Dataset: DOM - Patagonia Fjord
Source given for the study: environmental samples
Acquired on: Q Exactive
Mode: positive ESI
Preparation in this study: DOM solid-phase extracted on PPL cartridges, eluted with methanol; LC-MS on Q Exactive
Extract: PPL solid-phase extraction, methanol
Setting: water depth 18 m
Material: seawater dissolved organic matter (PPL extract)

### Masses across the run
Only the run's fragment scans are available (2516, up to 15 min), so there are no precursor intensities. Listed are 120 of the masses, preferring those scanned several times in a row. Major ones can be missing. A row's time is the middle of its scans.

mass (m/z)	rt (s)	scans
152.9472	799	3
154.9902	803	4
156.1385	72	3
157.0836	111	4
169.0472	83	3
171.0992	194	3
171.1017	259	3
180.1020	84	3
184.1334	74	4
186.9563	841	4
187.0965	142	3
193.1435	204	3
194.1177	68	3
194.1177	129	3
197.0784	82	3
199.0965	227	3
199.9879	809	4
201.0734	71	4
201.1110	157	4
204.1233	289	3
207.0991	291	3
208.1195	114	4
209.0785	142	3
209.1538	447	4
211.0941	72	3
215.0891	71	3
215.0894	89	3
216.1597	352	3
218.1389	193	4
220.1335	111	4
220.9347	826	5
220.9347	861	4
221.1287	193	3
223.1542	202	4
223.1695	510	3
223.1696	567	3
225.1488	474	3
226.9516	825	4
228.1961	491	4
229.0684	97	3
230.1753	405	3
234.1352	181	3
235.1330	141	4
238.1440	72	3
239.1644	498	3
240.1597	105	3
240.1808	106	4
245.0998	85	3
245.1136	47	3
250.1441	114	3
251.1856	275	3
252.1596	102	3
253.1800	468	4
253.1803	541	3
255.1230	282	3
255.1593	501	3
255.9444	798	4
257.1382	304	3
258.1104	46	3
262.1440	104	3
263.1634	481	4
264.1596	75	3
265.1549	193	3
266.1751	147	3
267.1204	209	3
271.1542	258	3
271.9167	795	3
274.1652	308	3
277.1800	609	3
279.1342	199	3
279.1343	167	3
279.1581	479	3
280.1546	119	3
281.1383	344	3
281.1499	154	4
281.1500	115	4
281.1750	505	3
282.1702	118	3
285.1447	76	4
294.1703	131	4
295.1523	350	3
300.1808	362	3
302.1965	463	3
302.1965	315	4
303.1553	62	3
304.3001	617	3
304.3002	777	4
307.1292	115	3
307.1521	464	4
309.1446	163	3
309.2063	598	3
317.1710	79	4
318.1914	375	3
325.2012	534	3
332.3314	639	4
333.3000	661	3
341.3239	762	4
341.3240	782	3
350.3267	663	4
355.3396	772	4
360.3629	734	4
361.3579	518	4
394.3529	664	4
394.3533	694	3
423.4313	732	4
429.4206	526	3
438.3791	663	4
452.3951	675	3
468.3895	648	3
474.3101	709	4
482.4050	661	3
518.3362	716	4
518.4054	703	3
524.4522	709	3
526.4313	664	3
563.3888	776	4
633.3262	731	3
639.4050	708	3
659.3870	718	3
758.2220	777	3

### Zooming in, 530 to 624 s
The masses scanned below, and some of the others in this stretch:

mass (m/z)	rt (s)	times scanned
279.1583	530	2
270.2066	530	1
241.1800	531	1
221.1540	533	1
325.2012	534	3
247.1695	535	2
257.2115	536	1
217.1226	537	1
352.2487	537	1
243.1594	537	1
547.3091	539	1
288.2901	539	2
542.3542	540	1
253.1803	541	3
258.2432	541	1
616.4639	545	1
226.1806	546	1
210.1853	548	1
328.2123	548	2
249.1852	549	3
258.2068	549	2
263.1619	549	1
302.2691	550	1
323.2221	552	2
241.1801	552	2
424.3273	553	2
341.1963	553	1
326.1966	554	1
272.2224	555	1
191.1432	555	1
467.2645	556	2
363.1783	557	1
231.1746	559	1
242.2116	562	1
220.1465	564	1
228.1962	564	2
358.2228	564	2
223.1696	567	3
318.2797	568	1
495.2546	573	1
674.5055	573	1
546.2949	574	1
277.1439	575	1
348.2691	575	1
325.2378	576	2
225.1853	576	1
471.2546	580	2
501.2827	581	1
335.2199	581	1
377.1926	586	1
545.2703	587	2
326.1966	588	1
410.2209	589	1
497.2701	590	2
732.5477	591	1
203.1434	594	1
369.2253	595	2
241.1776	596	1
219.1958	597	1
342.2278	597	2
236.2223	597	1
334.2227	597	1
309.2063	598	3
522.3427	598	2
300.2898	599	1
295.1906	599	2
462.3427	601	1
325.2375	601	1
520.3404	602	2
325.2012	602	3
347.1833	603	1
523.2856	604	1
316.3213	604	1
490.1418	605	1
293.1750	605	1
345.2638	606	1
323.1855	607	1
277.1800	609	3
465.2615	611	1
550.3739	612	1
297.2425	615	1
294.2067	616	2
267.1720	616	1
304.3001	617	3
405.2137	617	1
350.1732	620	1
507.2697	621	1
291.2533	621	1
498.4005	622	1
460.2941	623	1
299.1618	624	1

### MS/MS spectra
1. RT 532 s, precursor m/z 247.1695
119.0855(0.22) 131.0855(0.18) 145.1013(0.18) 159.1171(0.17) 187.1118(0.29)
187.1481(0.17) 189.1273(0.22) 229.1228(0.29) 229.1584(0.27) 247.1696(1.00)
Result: Composition C16H23O2+; not identified further. Estimated probability 0.99.
Assigned peaks:
- 119.0855: C9H11+
- 131.0855: C10H11+
- 145.1013: C11H13+
- 159.1171: C12H15+
- 187.1118: C13H15O+
- 187.1481: C14H19+
- 189.1273: C13H17O+
- 229.1584: C16H21O+
- 247.1696: precursor

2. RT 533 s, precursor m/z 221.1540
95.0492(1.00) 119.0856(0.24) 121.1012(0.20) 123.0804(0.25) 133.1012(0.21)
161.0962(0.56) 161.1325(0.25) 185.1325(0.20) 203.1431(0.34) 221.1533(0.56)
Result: Composition C14H21O2+; not identified further. Estimated probability 1.00.
Assigned peaks:
- 95.0492: C6H7O+
- 119.0856: C9H11+
- 161.0962: C11H13O+
- 161.1325: C12H17+
- 185.1325: C14H17+
- 203.1431: C14H19O+
- 221.1533: precursor

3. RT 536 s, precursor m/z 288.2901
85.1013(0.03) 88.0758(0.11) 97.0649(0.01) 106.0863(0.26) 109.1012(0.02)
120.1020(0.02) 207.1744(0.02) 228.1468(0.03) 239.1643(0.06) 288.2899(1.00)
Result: Ion formula probably C17H38NO2+. Estimated probability 0.90.
Assigned peaks:
- 85.1013: C6H13+
- 88.0758: C4H10NO+
- 97.0649: C6H9O+
- 106.0863: C4H12NO2+
- 109.1012: C8H13+
- 120.1020: C5H14NO2+
- 288.2899: precursor

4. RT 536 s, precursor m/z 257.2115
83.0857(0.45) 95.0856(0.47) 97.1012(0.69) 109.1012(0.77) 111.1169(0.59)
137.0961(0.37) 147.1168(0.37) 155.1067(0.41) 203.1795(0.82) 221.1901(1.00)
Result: Composition C15H29O3+; not identified further. Estimated probability 1.00.
Assigned peaks:
- 83.0857: C6H11+
- 95.0856: C7H11+
- 97.1012: C7H13+
- 109.1012: C8H13+
- 111.1169: C8H15+
- 137.0961: C9H13O+
- 155.1067: C9H15O2+
- 203.1795: C15H23+
- 221.1901: C15H25O+

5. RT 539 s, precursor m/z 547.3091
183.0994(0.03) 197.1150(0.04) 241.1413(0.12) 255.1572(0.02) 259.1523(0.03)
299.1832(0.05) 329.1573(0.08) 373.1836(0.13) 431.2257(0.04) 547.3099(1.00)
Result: Ion C25H48NaO11+, likely [M+Na]+ of C25H48O11; structure open. Estimated probability 0.75.
Assigned peaks:
- 183.0994: C8H16NaO3+
- 197.1150: C9H18NaO3+
- 241.1413: C11H22NaO4+
- 255.1572: C12H24NaO4+
- 259.1523: C11H24NaO5+
- 299.1832: C14H28NaO5+
- 329.1573: C14H26NaO7+
- 373.1836: C16H30NaO8+
- 431.2257: C19H36NaO9+
- 547.3099: precursor

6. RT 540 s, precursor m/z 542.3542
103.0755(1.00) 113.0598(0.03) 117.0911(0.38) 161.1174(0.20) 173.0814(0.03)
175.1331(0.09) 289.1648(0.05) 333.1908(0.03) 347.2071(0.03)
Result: Appears at about the same time as scan 5, and together they fit one molecule, C25H48O11, as [M+Na]+ there and [M+NH4]+ here. The ion is then C25H52NO11+.
Assigned peaks:
- 103.0755: C5H11O2+
- 117.0911: C6H13O2+
- 161.1174: C8H17O3+
- 175.1331: C9H19O3+
- 289.1648: C14H25O6+

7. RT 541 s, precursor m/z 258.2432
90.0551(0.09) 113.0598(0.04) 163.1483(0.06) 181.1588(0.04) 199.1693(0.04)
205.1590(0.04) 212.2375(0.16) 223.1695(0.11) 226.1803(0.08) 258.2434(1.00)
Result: Ion C15H32NO2+, likely [M+H]+ of C15H31NO2; structure open. Estimated probability 0.99.
Assigned peaks:
- 90.0551: C3H8NO2+
- 113.0598: C6H9O2+
- 163.1483: C12H19+
- 181.1588: C12H21O+
- 199.1693: C12H23O2+
- 212.2375: C14H30N+
- 258.2434: precursor

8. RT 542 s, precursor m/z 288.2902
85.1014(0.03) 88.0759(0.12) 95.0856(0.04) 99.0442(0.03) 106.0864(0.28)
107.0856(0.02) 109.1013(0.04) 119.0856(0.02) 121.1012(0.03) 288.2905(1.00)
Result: Ion formula probably C17H38NO2+. Estimated probability 0.87.
Assigned peaks:
- 85.1014: C6H13+
- 88.0759: C4H10NO+
- 95.0856: C7H11+
- 106.0864: C4H12NO2+
- 107.0856: C8H11+
- 109.1013: C8H13+
- 288.2905: precursor

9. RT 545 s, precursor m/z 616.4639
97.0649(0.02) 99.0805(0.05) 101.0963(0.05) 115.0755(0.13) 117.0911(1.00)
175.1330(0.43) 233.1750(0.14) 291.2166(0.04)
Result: [M+NH4]+ of C30H62O11: PPG (10), CC(O)COC(C)COC(C)COC(C)COC(C)COC(C)COC(C)COC(C)COC(C)COC(C)CO, or an isomer much like it. Estimated probability 0.95. Class: Organooxygen compounds.
Possible structures for C30H62O11 [M+NH4]+ (probability):
- PPG (10), CC(O)COC(C)COC(C)COC(C)COC(C)COC(C)COC(C)COC(C)COC(C)COC(C)CO: 48%
- CC(O)COC(C)COC(C)COC(C)COC(C)COCC(C)OCC(C)OCC(C)OCC(C)OCC(C)O: 10%
- none of these: 42%
Assigned peaks:
- 99.0805: C6H11O+
- 101.0963: C6H13O+
- 115.0755: C6H11O2+
- 117.0911: C6H13O2+
- 175.1330: C9H19O3+
- 233.1750: C12H25O4+

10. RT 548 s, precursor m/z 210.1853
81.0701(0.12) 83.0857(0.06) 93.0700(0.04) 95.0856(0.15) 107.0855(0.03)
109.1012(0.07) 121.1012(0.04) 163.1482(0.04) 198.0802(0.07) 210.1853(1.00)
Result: Composition C13H24NO+; not identified further. Estimated probability 1.00.
Assigned peaks:
- 81.0701: C6H9+
- 83.0857: C6H11+
- 93.0700: C7H9+
- 95.0856: C7H11+
- 107.0855: C8H11+
- 109.1012: C8H13+
- 163.1482: C12H19+
- 210.1853: precursor

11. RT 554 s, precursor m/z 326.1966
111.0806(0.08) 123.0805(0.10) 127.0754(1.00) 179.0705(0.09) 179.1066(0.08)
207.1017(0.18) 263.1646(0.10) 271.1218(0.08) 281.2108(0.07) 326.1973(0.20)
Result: Ion C17H28NO5+, likely [M+NH4]+ of C17H24O5; structure open. Estimated probability 0.89.
Assigned peaks:
- 111.0806: C7H11O+
- 127.0754: C7H11O2+
- 179.0705: C10H11O3+
- 179.1066: C11H15O2+
- 207.1017: C12H15O3+
- 263.1646: C16H23O3+
- 326.1973: precursor

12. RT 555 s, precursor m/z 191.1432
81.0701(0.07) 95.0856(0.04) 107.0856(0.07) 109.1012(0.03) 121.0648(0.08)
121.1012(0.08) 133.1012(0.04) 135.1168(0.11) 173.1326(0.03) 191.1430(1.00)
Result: Composition C13H19O+; not identified further. Estimated probability 1.00.
Possible structures (probability):
- 4-[(E)-but-2-enylidene]-3,5,5-trimethylcyclohex-2-en-1-one, CC=CC=C1C(C)=CC(=O)CC1(C)C as [M+H]+: 6%
- 4-Oxo-.beta.-isodamascol, C=C(C)C(O)C1=C(C)C(=O)CCC1(C)C as [M+H-H2O]+: 4%
- CC12C=CC(=O)CC1C(C)(C)C(O)CC2 as [M+H-H2O]+: 3%
- none of these: 87%
Assigned peaks:
- 81.0701: C6H9+
- 95.0856: C7H11+
- 107.0856: C8H11+
- 109.1012: C8H13+
- 121.0648: C8H9O+
- 135.1168: C10H15+
- 173.1326: C13H17+
- 191.1430: precursor

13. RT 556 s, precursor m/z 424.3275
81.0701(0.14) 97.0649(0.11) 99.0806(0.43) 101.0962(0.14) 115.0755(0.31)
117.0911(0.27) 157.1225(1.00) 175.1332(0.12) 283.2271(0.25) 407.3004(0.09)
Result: Tentatively C=CCOCC(C)OCC(C)OCC(C)OCC(C)OCC(C)OCC(C)O or a related isomer (C21H42O7, [M+NH4]+). Estimated probability 0.50. Class: Organooxygen compounds.
Possible structures for C21H42O7 [M+NH4]+ (probability):
- C=CCOCC(C)OCC(C)OCC(C)OCC(C)OCC(C)OCC(C)O: 41%
- none of these: 59%
Assigned peaks:
- 81.0701: C6H9+
- 97.0649: C6H9O+
- 99.0806: C6H11O+
- 101.0962: C6H13O+
- 115.0755: C6H11O2+
- 117.0911: C6H13O2+
- 157.1225: C9H17O2+
- 175.1332: C9H19O3+
- 407.3004: C21H43O7+

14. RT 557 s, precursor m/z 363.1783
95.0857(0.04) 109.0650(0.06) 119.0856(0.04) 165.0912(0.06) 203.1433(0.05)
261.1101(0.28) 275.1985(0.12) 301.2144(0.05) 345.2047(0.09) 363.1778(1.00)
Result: Ion formula probably C18H28NaO6+. Estimated probability 0.90.
Assigned peaks:
- 95.0857: C7H11+
- 109.0650: C7H9O+
- 119.0856: C9H11+
- 165.0912: C10H13O2+
- 203.1433: C14H19O+
- 261.1101: C13H18NaO4+
- 275.1985: C16H28NaO2+
- 363.1778: precursor

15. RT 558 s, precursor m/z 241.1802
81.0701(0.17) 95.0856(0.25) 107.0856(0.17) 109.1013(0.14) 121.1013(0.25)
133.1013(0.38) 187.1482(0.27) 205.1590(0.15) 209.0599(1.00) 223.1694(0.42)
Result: Composition C14H25O3+; not identified further. Estimated probability 0.99.
Assigned peaks:
- 81.0701: C6H9+
- 95.0856: C7H11+
- 107.0856: C8H11+
- 109.1013: C8H13+
- 187.1482: C14H19+
- 205.1590: C14H21O+
- 223.1694: C14H23O2+

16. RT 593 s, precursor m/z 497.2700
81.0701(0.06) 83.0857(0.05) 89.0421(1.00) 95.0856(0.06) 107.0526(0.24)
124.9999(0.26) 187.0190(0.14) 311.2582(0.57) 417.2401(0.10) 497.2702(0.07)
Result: Tentative formulas, best first: C28H42NaO4S+ 0.09. Fragments with one fitting formula: 95.0856 C7H11+, 83.0857 C6H11+, 81.0701 C6H9+.

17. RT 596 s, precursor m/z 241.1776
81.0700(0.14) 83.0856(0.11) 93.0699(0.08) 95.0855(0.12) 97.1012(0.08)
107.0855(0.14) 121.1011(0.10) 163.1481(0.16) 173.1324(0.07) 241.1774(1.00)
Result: Ion C12H26NaO3+, likely [M+Na]+ of C12H26O3; structure open. This ion alone may not settle the call. Estimated probability 0.86.
Assigned peaks:
- 81.0700: C6H9+
- 83.0856: C6H11+
- 93.0699: C7H9+
- 95.0855: C7H11+
- 97.1012: C7H13+
- 107.0855: C8H11+
- 163.1481: C12H19+
- 241.1774: precursor

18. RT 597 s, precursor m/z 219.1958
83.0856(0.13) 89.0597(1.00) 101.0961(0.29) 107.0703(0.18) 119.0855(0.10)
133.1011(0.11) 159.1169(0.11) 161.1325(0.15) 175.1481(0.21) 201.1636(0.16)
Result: Appears at about the same time as scan 17, and together they fit one molecule, C12H26O3, as [M+Na]+ there and [M+H]+ here. Tentatively 1-[2-(2-butoxyethoxy)ethoxy]butane, CCCCOCCOCCOCCCC or a related isomer (C12H26O3, [M+H]+). Estimated probability 0.50. Class: Organooxygen compounds.
Assigned peaks:
- 83.0856: C6H11+
- 101.0961: C6H13O+
- 107.0703: C4H11O3+

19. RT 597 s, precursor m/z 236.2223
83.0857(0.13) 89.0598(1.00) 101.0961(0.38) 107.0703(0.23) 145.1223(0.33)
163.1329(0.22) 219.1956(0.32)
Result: Appears at about the same time as scan 18, and the two masses fit one molecule, C12H26O3, as [M+H]+ there and [M+NH4]+ here. Likely 1-[2-(2-butoxyethoxy)ethoxy]butane, CCCCOCCOCCOCCCC (C12H26O3, [M+NH4]+). Estimated probability 0.80. Class: Organooxygen compounds.
Possible structures for C12H26O3 [M+NH4]+ (probability):
- 1-[2-(2-butoxyethoxy)ethoxy]butane, CCCCOCCOCCOCCCC: 80%
- none of these: 20%
Assigned peaks:
- 83.0857: C6H11+
- 101.0961: C6H13O+ (*CCOCCCC)
- 107.0703: C4H11O3+
- 163.1329: C8H19O3+ (*OCCOCCOCCCC)
- 219.1956: C12H27O3+

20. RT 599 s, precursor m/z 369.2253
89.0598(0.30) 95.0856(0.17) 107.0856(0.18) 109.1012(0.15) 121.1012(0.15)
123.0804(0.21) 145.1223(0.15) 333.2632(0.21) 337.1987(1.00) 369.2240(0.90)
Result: Ion C18H34NaO6+, likely [M+Na]+ of C18H34O6; structure open. A better scan would help confirm this. Estimated probability 0.81.
Assigned peaks:
- 89.0598: C4H9O2+
- 95.0856: C7H11+
- 107.0856: C8H11+
- 109.1012: C8H13+
- 145.1223: C8H17O2+
- 337.1987: C17H30NaO5+
- 369.2240: precursor

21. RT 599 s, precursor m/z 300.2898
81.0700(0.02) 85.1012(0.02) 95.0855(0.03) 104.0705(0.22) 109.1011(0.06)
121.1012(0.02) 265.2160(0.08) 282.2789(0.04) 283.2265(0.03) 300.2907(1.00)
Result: Ion C18H38NO2+, likely [M+H]+ of C18H37NO2; structure open. Estimated probability 0.72.
Assigned peaks:
- 81.0700: C6H9+
- 85.1012: C6H13+
- 95.0855: C7H11+
- 104.0705: C4H10NO2+
- 109.1011: C8H13+
- 282.2789: C18H36NO+
- 300.2907: precursor

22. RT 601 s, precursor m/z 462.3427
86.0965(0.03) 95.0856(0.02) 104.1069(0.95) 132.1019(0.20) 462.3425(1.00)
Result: Tentatively LDGCC 14:0, CCCCCCCCCCCCCC(=O)OCC(O)COC(OCC[N+](C)(C)C)C(=O)[O-] or a related isomer (C24H47NO7, [M+H]+). Estimated probability 0.63.
Assigned peaks:
- 104.1069: C5H14NO+
- 132.1019: C6H14NO2+
- 462.3425: precursor

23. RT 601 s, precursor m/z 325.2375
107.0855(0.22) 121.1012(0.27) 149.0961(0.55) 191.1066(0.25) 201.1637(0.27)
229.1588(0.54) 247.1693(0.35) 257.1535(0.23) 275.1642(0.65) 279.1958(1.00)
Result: Ion C19H33O4+, likely [M+H]+ of C19H32O4; structure open. Estimated probability 0.73.
Assigned peaks:
- 107.0855: C8H11+
- 149.0961: C10H13O+
- 229.1588: C16H21O+
- 247.1693: C16H23O2+
- 279.1958: C17H27O3+

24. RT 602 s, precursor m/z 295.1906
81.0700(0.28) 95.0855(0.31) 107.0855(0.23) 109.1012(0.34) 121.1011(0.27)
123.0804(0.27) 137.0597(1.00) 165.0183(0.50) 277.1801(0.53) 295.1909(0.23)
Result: Ion C17H27O4+, likely [M+H]+ of C17H26O4; structure open. Estimated probability 0.79.
Assigned peaks:
- 81.0700: C6H9+
- 95.0855: C7H11+
- 107.0855: C8H11+
- 109.1012: C8H13+
- 137.0597: C8H9O2+
- 277.1801: C17H25O3+
- 295.1909: precursor

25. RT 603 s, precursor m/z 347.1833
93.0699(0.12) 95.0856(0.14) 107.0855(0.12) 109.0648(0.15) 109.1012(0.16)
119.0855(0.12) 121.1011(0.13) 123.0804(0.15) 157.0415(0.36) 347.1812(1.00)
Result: Ion C18H28NaO5+, likely [M+Na]+ of C18H28O5; structure open. This ion alone may not settle the call. Estimated probability 0.91.
Assigned peaks:
- 93.0699: C7H9+
- 95.0856: C7H11+
- 107.0855: C8H11+
- 109.0648: C7H9O+
- 109.1012: C8H13+
- 119.0855: C9H11+
- 347.1812: precursor

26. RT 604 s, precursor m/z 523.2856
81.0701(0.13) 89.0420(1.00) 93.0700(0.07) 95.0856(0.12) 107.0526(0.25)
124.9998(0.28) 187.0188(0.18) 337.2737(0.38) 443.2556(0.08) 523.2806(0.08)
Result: Tentative formulas, best first: C25H48O7PS+ 0.11. Fragments with one fitting formula: 95.0856 C7H11+, 93.0700 C7H9+, 81.0701 C6H9+.

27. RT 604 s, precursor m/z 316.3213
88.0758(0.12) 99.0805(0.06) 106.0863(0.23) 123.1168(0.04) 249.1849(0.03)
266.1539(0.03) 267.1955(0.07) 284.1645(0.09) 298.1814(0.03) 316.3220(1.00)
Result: Ion formula probably C19H42NO2+. Estimated probability 0.73.
Assigned peaks:
- 88.0758: C4H10NO+
- 99.0805: C6H11O+
- 106.0863: C4H12NO2+
- 123.1168: C9H15+
- 316.3220: precursor

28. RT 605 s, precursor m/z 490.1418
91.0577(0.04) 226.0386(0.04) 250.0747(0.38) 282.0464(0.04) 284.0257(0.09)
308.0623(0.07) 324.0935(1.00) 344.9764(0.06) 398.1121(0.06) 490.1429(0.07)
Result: Tentative formulas, best first: C24H23F3N3O3S+ 0.51; C17H32NO11S2+ 0.11. The first would be C24H22F3N3O3S as [M+H]+. Assuming C24H23F3N3O3S+: assigned ions: 308.0623 C17H8F2N3O+, 91.0577 C4H11S+.

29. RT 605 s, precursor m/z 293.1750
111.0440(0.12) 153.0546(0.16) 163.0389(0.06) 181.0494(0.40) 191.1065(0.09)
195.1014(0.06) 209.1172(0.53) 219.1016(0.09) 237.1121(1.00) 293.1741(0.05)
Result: Ion C17H25O4+, likely [M+H]+ of C17H24O4; structure open. Estimated probability 0.84.
Assigned peaks:
- 111.0440: C6H7O2+
- 153.0546: C8H9O3+
- 163.0389: C9H7O3+
- 181.0494: C9H9O4+
- 191.1065: C12H15O2+
- 195.1014: C11H15O3+
- 209.1172: C12H17O3+
- 219.1016: C13H15O3+
- 237.1121: C13H17O4+
- 293.1741: precursor

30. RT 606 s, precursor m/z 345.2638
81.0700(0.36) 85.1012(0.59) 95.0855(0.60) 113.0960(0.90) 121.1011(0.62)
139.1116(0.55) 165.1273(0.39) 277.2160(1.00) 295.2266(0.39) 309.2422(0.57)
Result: A weak lead: FA 18:1;O3 methyl ester, C19H36O5, [M+H]+. Estimated probability 0.54.
Assigned peaks:
- 81.0700: C6H9+
- 85.1012: C6H13+
- 95.0855: C7H11+
- 113.0960: C7H13O+
- 139.1116: C9H15O+
- 165.1273: C11H17O+
- 277.2160: C18H29O2+
- 295.2266: C18H31O3+
- 309.2422: C19H33O3+

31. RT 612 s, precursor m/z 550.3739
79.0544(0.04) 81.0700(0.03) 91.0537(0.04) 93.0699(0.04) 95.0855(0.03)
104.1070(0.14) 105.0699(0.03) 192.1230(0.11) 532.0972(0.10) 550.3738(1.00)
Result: Ion formula probably C31H52NO7+. Estimated probability 0.76.
Assigned peaks:
- 79.0544: C6H7+
- 81.0700: C6H9+
- 91.0537: C7H7+
- 93.0699: C7H9+
- 95.0855: C7H11+
- 104.1070: C5H14NO+
- 105.0699: C8H9+
- 192.1230: C8H18NO4+
- 550.3738: precursor

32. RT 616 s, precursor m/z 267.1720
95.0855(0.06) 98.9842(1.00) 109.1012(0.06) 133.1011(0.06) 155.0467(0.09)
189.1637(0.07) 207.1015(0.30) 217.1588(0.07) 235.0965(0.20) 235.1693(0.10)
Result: Tentatively Tributyl phosphate, CCCCOP(=O)(OCCCC)OCCCC (C12H27O4P, [M+H]+). Estimated probability 0.61. Class: Organic phosphoric acids and derivatives.
Possible structures for C12H27O4P [M+H]+ (probability):
- Tributyl phosphate, CCCCOP(=O)(OCCCC)OCCCC: 61%
- Triisobutyl phosphate, CC(C)COP(=O)(OCC(C)C)OCC(C)C: 8%
- none of these: 31%
Assigned peaks:
- 95.0855: C7H11+
- 98.9842: H4O4P+
- 109.1012: C8H13+
- 155.0467: C4H12O4P+

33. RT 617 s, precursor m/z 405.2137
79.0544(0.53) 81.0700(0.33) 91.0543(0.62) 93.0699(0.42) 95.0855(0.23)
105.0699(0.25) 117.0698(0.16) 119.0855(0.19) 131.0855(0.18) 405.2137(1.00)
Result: Ion formula probably C20H29N4O5+. This spectrum alone may not be enough to confirm it. Estimated probability 0.54.
Assigned peaks:
- 79.0544: C6H7+
- 81.0700: C6H9+
- 91.0543: C7H7+
- 93.0699: C7H9+
- 95.0855: C7H11+
- 105.0699: C8H9+
- 117.0698: C9H9+
- 119.0855: C9H11+
- 131.0855: C10H11+
- 405.2137: precursor

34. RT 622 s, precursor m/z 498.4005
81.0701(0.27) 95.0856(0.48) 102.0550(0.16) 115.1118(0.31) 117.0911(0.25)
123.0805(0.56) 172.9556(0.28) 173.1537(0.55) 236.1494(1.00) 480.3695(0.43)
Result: Fragments with one fitting formula: 173.1537 C10H21O2+, 117.0911 C6H13O2+, 115.1118 C7H15O+, 102.0550 C4H8NO2+, 95.0856 C7H11+, 81.0701 C6H9+.

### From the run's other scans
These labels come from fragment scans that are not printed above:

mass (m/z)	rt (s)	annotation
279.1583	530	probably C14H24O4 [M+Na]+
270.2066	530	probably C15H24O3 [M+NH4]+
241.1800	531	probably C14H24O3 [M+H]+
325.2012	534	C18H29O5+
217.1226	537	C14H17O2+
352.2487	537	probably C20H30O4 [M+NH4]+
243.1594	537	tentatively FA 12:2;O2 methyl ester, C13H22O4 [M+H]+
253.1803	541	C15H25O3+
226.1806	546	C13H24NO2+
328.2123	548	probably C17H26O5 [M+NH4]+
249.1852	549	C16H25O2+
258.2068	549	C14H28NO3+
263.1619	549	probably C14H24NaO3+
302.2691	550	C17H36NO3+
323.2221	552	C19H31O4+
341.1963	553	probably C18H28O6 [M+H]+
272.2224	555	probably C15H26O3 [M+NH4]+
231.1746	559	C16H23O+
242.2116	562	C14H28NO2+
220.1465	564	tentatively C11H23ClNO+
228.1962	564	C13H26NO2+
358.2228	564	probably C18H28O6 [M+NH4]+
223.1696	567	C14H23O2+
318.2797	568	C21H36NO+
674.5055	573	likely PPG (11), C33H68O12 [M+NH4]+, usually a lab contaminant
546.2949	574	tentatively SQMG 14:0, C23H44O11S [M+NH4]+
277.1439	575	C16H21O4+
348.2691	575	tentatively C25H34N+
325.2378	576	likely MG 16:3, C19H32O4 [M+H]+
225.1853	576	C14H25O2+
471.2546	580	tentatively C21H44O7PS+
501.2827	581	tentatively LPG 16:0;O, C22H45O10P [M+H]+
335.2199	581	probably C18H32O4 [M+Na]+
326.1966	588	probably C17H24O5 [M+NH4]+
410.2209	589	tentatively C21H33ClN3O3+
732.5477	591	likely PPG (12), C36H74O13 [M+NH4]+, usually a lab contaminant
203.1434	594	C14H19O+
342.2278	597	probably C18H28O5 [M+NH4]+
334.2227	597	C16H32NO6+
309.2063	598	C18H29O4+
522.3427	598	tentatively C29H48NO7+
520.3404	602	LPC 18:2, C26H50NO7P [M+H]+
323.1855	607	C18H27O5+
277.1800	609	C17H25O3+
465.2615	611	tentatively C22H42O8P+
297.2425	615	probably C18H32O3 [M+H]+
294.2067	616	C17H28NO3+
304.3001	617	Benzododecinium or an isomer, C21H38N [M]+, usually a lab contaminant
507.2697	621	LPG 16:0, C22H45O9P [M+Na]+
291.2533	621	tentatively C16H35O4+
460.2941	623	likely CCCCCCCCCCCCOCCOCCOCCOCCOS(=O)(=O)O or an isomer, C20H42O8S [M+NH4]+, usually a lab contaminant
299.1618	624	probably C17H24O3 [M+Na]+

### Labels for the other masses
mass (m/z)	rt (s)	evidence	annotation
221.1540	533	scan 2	C14H21O2+
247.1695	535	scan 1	C16H23O2+
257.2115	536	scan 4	C15H29O3+
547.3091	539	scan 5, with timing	probably [M+Na]+ of the molecule that gives 542.3542 (C25H48O11)
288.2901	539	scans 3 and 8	tentatively C17H38NO2+
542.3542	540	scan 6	probably C25H48O11 [M+NH4]+
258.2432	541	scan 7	probably C15H31NO2 [M+H]+
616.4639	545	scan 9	PPG (10) or an isomer, C30H62O11 [M+NH4]+, usually a lab contaminant
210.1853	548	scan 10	C13H24NO+
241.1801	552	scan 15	C14H25O3+
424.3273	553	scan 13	tentatively C=CCOCC(C)OCC(C)OCC(C)OCC(C)OCC(C)OCC(C)O or an isomer, C21H42O7 [M+NH4]+, usually a lab contaminant
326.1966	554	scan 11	probably C17H24O5 [M+NH4]+
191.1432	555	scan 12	C13H19O+
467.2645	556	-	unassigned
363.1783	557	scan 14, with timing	probably [M+Na]+ of the molecule that gives 341.1963 (C18H28O6)
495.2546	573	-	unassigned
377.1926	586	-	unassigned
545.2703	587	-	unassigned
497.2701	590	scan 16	unassigned
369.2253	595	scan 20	probably C18H34O6 [M+Na]+
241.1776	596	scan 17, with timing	probably [M+Na]+ of the molecule that gives 236.2223 (likely 1-[2-(2-butoxyethoxy)ethoxy]butane), usually a lab contaminant
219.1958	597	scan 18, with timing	probably [M+H]+ of the molecule that gives 236.2223 (likely 1-[2-(2-butoxyethoxy)ethoxy]butane), usually a lab contaminant
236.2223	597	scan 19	likely 1-[2-(2-butoxyethoxy)ethoxy]butane, C12H26O3 [M+NH4]+, usually a lab contaminant
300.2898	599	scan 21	probably C18H37NO2 [M+H]+
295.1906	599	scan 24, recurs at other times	probably C17H26O4 [M+H]+ (perhaps background, or a peak's tail)
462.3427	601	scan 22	tentatively LDGCC 14:0 or an isomer, C24H47NO7 [M+H]+
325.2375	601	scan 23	probably C19H32O4 [M+H]+
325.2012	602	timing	probably [M+H]+ of the molecule that gives 347.1833 (C18H28O5)
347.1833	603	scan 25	probably C18H28O5 [M+Na]+
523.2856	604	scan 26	unassigned
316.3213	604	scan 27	tentatively C19H42NO2+
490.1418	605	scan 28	unassigned
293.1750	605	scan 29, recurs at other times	probably C17H24O4 [M+H]+ (perhaps background, or a peak's tail)
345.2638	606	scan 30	tentatively FA 18:1;O3 methyl ester, C19H36O5 [M+H]+
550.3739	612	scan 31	tentatively C31H52NO7+
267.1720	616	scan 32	tentatively Tributyl phosphate, C12H27O4P [M+H]+, usually a lab contaminant
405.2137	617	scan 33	tentatively C20H29N4O5+
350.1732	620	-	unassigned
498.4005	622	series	likely an ethoxylated polymer, in a series with steps of C2H4O

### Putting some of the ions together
- At 540 s, 2 masses probably come from one molecule, C25H48O11: 542.3542 [M+NH4]+ and 547.3091 [M+Na]+.
- At 553 s, 2 masses probably come from one molecule, C18H28O6: 341.1963 [M+H]+ and 363.1783 [M+Na]+.
- At 597 s, 3 masses probably come from one molecule, likely 1-[2-(2-butoxyethoxy)ethoxy]butane (C12H26O3), usually a lab contaminant: 236.2223 [M+NH4]+, 219.1958 [M+H]+ and 241.1776 [M+Na]+.
- At 603 s, 2 masses probably come from one molecule, C18H28O5: 347.1833 [M+Na]+ and 325.2012 [M+H]+.